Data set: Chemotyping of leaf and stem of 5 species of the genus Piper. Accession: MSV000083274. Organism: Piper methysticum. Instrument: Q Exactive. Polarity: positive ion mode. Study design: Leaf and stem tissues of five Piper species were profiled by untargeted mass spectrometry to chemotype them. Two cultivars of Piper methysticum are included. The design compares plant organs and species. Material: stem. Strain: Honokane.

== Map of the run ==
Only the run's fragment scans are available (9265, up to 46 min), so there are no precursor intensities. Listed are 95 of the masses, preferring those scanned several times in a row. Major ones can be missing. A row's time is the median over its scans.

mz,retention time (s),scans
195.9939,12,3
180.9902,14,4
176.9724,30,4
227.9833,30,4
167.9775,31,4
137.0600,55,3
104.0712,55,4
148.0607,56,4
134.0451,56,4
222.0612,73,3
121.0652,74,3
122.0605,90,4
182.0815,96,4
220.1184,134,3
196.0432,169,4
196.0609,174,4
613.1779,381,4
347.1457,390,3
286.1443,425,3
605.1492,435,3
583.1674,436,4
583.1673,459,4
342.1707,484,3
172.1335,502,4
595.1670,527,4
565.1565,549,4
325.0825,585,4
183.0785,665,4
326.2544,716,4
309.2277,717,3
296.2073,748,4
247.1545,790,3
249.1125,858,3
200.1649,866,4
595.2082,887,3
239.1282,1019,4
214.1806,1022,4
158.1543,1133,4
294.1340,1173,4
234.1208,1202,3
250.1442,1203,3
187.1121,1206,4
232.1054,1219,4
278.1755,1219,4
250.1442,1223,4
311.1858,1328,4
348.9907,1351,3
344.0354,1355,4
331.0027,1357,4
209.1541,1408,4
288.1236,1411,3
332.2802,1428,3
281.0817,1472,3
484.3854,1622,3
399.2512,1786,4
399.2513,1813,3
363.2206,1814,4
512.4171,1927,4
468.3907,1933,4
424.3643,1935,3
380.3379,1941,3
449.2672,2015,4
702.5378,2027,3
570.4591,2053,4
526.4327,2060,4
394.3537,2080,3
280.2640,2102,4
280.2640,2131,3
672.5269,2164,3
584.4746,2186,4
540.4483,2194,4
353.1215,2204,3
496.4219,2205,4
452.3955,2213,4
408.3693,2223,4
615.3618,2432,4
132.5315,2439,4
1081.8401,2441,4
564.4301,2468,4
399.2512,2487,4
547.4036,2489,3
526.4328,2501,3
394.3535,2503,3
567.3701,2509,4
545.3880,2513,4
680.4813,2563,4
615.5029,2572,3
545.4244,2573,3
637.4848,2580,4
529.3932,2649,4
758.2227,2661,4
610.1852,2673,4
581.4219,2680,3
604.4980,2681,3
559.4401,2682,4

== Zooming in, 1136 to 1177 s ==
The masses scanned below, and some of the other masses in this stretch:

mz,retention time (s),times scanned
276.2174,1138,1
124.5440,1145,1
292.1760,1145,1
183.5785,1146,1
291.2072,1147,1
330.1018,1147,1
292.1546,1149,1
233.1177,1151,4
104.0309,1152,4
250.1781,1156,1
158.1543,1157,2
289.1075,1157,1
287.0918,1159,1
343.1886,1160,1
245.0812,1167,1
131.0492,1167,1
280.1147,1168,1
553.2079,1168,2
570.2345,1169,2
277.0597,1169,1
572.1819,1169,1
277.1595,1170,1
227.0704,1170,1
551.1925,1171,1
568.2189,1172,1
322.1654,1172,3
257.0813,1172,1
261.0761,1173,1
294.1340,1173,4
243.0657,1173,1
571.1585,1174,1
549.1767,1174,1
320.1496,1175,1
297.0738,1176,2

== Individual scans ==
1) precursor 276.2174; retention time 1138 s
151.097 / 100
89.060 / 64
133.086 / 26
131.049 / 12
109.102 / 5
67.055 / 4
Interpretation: Best ion formula, uncertain: C14H30NO4+.
Candidates for C14H26O4 [M+NH4]+, with the chance of each:
2-[2-(2-octa-2,7-dienoxyethoxy)ethoxy]ethanol, C=CCCCC=CCOCCOCCOCCO, p=0.17
not listed, p=0.83
Peaks:
151.097 C6H15O4+
109.102 C8H13+
67.055 C5H7+

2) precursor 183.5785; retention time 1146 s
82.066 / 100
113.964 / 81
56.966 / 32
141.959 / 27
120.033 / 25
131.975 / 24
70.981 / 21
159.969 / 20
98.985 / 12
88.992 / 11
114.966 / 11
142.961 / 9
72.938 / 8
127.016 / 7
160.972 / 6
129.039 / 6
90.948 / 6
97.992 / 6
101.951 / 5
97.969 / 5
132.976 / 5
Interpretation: Reads as inorganic or metal-containing ion.

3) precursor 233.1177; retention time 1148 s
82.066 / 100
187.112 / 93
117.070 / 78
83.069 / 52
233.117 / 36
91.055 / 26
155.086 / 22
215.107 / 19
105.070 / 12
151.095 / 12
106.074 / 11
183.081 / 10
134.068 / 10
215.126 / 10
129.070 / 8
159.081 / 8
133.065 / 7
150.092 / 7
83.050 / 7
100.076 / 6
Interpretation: Ion formula C14H17O3+; adduct and structure open. Likely class: Kavalactones.
Peaks:
233.117 C14H17O3+ (precursor)
215.107 C14H15O2+ loss of H2O
187.112 C13H15O+ loss of CH2O2
183.081 C13H11O+
159.081 C11H11O+ loss of C3H6O2
155.086 C12H11+ loss of C2H6O3
133.065 C9H9O+
129.070 C10H9+
117.070 C9H9+
105.070 C8H9+
91.055 C7H7+
83.050 C5H7O+

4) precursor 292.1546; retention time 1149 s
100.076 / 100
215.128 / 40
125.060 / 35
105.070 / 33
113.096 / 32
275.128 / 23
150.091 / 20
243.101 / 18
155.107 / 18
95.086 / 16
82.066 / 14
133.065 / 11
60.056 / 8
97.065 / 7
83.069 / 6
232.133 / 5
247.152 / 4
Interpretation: Ion formula C16H22NO4+; adduct and structure open.
Peaks:
275.128 C16H19O4+ loss of NH3
243.101 C15H15O3+
232.133 C14H18NO2+ loss of C2H4O2
215.128 C11H19O4+ loss of C5H3N
155.107 C9H15O2+
150.091 C9H12NO+
133.065 C9H9O+
125.060 C7H9O2+
113.096 C7H13O+
105.070 C8H9+
100.076 C5H10NO+
97.065 C6H9O+
95.086 C7H11+
82.066 C5H8N+

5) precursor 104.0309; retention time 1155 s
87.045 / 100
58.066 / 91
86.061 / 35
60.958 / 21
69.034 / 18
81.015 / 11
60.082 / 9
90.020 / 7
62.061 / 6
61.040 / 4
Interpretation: Not annotated.

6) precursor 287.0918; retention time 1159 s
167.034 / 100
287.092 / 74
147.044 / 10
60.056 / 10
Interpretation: Tentatively Sakuranetin, COc1cc(O)c2c(c1)OC(c1ccc(O)cc1)CC2=O or a related isomer (C16H14O5, [M+H]+). Likely class: Flavonoids.
Candidates for C16H14O5 [M+H]+, with the chance of each:
Sakuranetin, COc1cc(O)c2c(c1)OC(c1ccc(O)cc1)CC2=O, p=0.34
Helichrysetin, COc1cc(O)cc(O)c1C(=O)C=Cc1ccc(O)cc1, p=0.09
COc1cc(O)cc2c1C(=O)CC(c1ccc(O)cc1)O2, p=0.07
not listed, p=0.50
Peaks:
287.092 C16H15O5+ (precursor)
167.034 C8H7O4+
147.044 C9H7O2+

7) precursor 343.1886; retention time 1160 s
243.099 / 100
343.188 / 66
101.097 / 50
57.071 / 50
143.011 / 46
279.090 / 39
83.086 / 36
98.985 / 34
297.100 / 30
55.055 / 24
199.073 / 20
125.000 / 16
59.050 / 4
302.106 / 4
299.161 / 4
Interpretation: Ion C14H32O7P+, likely [M+H]+ of C14H31O7P; structure open. Likely class: Organic phosphoric acids and derivatives.
Peaks:
343.188 C14H32O7P+ (precursor)
299.161 C12H28O6P+ loss of C2H4O
243.099 C8H20O6P+
199.073 C6H16O5P+
143.011 C2H8O5P+
125.000 C2H6O4P+
101.097 C6H13O+
98.985 H4O4P+
83.086 C6H11+
59.050 C3H7O+
57.071 C4H9+
55.055 C4H7+

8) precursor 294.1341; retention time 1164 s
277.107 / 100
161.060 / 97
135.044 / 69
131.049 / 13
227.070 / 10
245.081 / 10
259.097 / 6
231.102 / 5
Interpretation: Level 3: C15H16O5 | [M+NH4]+ | 7,8-dihydromethysticin or isomer | COC1=CC(=O)OC(CCc2ccc3c(c2)OCO3)C1. Class: Phenylpropanoids and polyketides / Kavalactones.
Peaks:
277.107 C15H17O5+ loss of NH3
259.097 C15H15O4+ loss of H2O + NH3
245.081 C14H13O4+
231.102 C14H15O3+ loss of CH5NO2
227.070 C14H11O3+
161.060 C10H9O2+
135.044 C8H7O2+
131.049 C9H7O+

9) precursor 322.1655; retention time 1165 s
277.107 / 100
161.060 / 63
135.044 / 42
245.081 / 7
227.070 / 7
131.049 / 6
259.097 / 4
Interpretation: Ion formula C17H24NO5+; adduct and structure open.
Peaks:
277.107 C15H17O5+ loss of C2H7N
259.097 C15H15O4+
245.081 C14H13O4+
227.070 C14H11O3+
161.060 C10H9O2+
135.044 C8H7O2+
131.049 C9H7O+

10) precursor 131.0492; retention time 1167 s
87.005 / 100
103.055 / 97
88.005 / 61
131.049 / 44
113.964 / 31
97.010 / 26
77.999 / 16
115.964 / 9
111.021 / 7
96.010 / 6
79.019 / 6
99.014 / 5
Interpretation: Ion formula C9H7O+; adduct and structure open. Possibly formed in the source. Much of the strong signal is not assigned to this ion.

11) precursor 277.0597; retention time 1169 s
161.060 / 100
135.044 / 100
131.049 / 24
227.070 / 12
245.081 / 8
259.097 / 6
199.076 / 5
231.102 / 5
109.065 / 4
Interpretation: Likely calcium adduct ion: CaC8H14N4O3Na+.

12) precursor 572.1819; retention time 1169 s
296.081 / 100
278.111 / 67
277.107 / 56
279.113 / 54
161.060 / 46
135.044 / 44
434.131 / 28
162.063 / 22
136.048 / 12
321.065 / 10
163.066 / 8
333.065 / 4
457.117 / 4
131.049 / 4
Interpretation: No annotation.

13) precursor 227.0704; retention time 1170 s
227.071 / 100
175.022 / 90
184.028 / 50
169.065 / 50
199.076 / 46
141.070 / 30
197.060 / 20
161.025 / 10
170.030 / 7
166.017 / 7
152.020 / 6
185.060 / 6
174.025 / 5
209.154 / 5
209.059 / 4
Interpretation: Best ion formula, uncertain: C14H11O3+.

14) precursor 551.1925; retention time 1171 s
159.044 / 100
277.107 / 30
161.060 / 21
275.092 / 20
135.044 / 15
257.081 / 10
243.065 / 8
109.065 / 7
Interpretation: Formula candidates: C30H31O10+, score 0.83. The first would be C30H30O10 as [M+H]+. If C30H31O10+: fragments: 277.107 C15H17O5+, 275.092 C15H15O5+, 257.081 C15H13O4+, 243.065 C14H11O4+, 161.060 C10H9O2+, 159.044 C10H7O2+, 135.044 C8H7O2+, 109.065 C7H9O+.

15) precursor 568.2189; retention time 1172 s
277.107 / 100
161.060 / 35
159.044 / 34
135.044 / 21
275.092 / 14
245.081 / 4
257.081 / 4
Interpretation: Formula candidates: C30H34NO10+, score 0.88. If C30H34NO10+: fragments: 277.107 C15H17O5+, 275.092 C15H15O5+, 257.081 C15H13O4+, 245.081 C14H13O4+, 161.060 C10H9O2+, 159.044 C10H7O2+, 135.044 C8H7O2+.

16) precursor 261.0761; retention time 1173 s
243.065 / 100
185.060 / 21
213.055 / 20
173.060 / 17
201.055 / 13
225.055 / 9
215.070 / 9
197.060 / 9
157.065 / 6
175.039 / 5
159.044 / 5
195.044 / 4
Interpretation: Ion C14H13O5+, likely [M+H]+ of C14H12O5; structure open.
Candidates for C14H12O5 [M+H]+, with the chance of each:
O=C1C=C(O)CC(C=Cc2ccc3c(c2)OCO3)O1 (in silico), p=0.19
O=C1CC(=O)C(=Cc2ccc3c(c2)OCO3)C(O)C1 (in silico), p=0.03
not listed, p=0.78
Peaks:
243.065 C14H11O4+ loss of H2O
225.055 C14H9O3+ loss of 2 H2O
215.070 C13H11O3+ loss of CH2O2
213.055 C13H9O3+ loss of CH4O2
201.055 C12H9O3+ loss of C2H4O2
197.060 C13H9O2+ loss of CH2O2 + H2O
195.044 C13H7O2+
185.060 C12H9O2+ loss of C2H4O3
175.039 C10H7O3+ loss of C4H6O2
173.060 C11H9O2+ loss of C3H4O3
159.044 C10H7O2+
157.065 C11H9O+

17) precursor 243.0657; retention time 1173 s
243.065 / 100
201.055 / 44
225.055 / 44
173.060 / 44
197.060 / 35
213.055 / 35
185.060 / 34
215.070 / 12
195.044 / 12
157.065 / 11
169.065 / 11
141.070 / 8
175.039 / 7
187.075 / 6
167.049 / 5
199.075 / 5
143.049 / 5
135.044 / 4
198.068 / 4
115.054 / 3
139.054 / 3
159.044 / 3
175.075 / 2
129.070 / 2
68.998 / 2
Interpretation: Comes out with scan 16, and together they fit one molecule, C14H12O5, as [M+H]+ there and [M+H-H2O]+ here. That would make the ion C14H11O4+.
Peaks:
243.065 C14H11O4+ (precursor)
225.055 C14H9O3+ loss of H2O
215.070 C13H11O3+ loss of CO
213.055 C13H9O3+ loss of CH2O
201.055 C12H9O3+ loss of C2H2O
199.075 C13H11O2+ loss of CO2
197.060 C13H9O2+ loss of CH2O2
195.044 C13H7O2+ loss of CH4O2
187.075 C12H11O2+ loss of C2O2
185.060 C12H9O2+ loss of C2H2O2
175.039 C10H7O3+ loss of C4H4O
173.060 C11H9O2+ loss of C3H2O2
169.065 C12H9O+ loss of C2H2O3
167.049 C12H7O+ loss of C2H4O3
159.044 C10H7O2+ loss of C4H4O2
157.065 C11H9O+ loss of C3H2O3
143.049 C10H7O+
141.070 C11H9+
139.054 C11H7+
135.044 C8H7O2+
129.070 C10H9+
115.054 C9H7+
68.998 C3HO2+

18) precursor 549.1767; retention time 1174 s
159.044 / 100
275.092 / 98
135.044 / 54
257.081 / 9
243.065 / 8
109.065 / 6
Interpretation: Best ion formula, uncertain: C30H29O10+. This ion alone may not settle the call.
Peaks:
275.092 C15H15O5+
257.081 C15H13O4+
243.065 C14H11O4+
159.044 C10H7O2+
135.044 C8H7O2+
109.065 C7H9O+

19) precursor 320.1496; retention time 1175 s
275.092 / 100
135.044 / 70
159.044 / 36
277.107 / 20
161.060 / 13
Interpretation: Best ion formula, uncertain: C17H22NO5+.
Peaks:
277.107 C15H17O5+ loss of C2H5N
275.092 C15H15O5+ loss of C2H7N
161.060 C10H9O2+
159.044 C10H7O2+
135.044 C8H7O2+

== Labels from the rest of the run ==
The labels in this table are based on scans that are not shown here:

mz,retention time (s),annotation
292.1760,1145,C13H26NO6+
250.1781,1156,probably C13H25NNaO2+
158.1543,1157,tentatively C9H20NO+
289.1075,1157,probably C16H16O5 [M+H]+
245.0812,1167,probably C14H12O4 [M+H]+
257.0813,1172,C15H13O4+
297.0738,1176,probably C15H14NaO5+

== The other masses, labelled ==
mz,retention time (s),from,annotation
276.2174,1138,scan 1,tentatively C14H30NO4+
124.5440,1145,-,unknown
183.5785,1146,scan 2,probably an inorganic or metal-containing ion
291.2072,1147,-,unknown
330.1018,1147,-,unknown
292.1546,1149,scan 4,C16H22NO4+
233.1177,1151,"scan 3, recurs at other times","C14H17O3+ (perhaps background, or a peak's tail)"
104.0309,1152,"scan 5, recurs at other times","unknown (perhaps background, or a peak's tail)"
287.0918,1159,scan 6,"tentatively Sakuranetin or an isomer, C16H14O5 [M+H]+"
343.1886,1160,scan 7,probably C14H31O7P [M+H]+
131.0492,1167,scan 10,probably C9H7O+ (the spectrum may be mixed)
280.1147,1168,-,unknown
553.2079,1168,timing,"probably [2M+H]+ of the molecule that gives 294.1340 (tentatively 7,8-dihydromethysticin or an isomer)"
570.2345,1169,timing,"probably [2M+NH4]+ of the molecule that gives 294.1340 (tentatively 7,8-dihydromethysticin or an isomer)"
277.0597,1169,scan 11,probably a calcium adduct ion
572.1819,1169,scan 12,unknown
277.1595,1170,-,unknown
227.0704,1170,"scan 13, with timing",probably [M+H-H2O]+ of the molecule that gives 245.0812 (C14H12O4)
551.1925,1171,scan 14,unknown
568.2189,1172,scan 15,unknown
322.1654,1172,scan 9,C17H24NO5+
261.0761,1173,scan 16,probably C14H12O5 [M+H]+
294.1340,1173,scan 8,"tentatively 7,8-dihydromethysticin or an isomer, C15H16O5 [M+NH4]+"
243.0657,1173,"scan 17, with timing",probably [M+H-H2O]+ of the molecule that gives 261.0761 (C14H12O5)
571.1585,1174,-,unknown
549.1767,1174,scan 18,tentatively C30H29O10+
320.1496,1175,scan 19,tentatively C17H22NO5+

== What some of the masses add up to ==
- At 1167 s, 2 masses probably come from one molecule, C14H12O4: 245.0812 [M+H]+ and 227.0704 [M+H-H2O]+.
- At 1173 s, 2 masses probably come from one molecule, C14H12O5: 261.0761 [M+H]+ and 243.0657 [M+H-H2O]+.
- At 1173 s, 3 masses probably come from one molecule, tentatively 7,8-dihydromethysticin or an isomer (C15H16O5): 294.1340 [M+NH4]+, 553.2079 [2M+H]+ and 570.2345 [2M+NH4]+.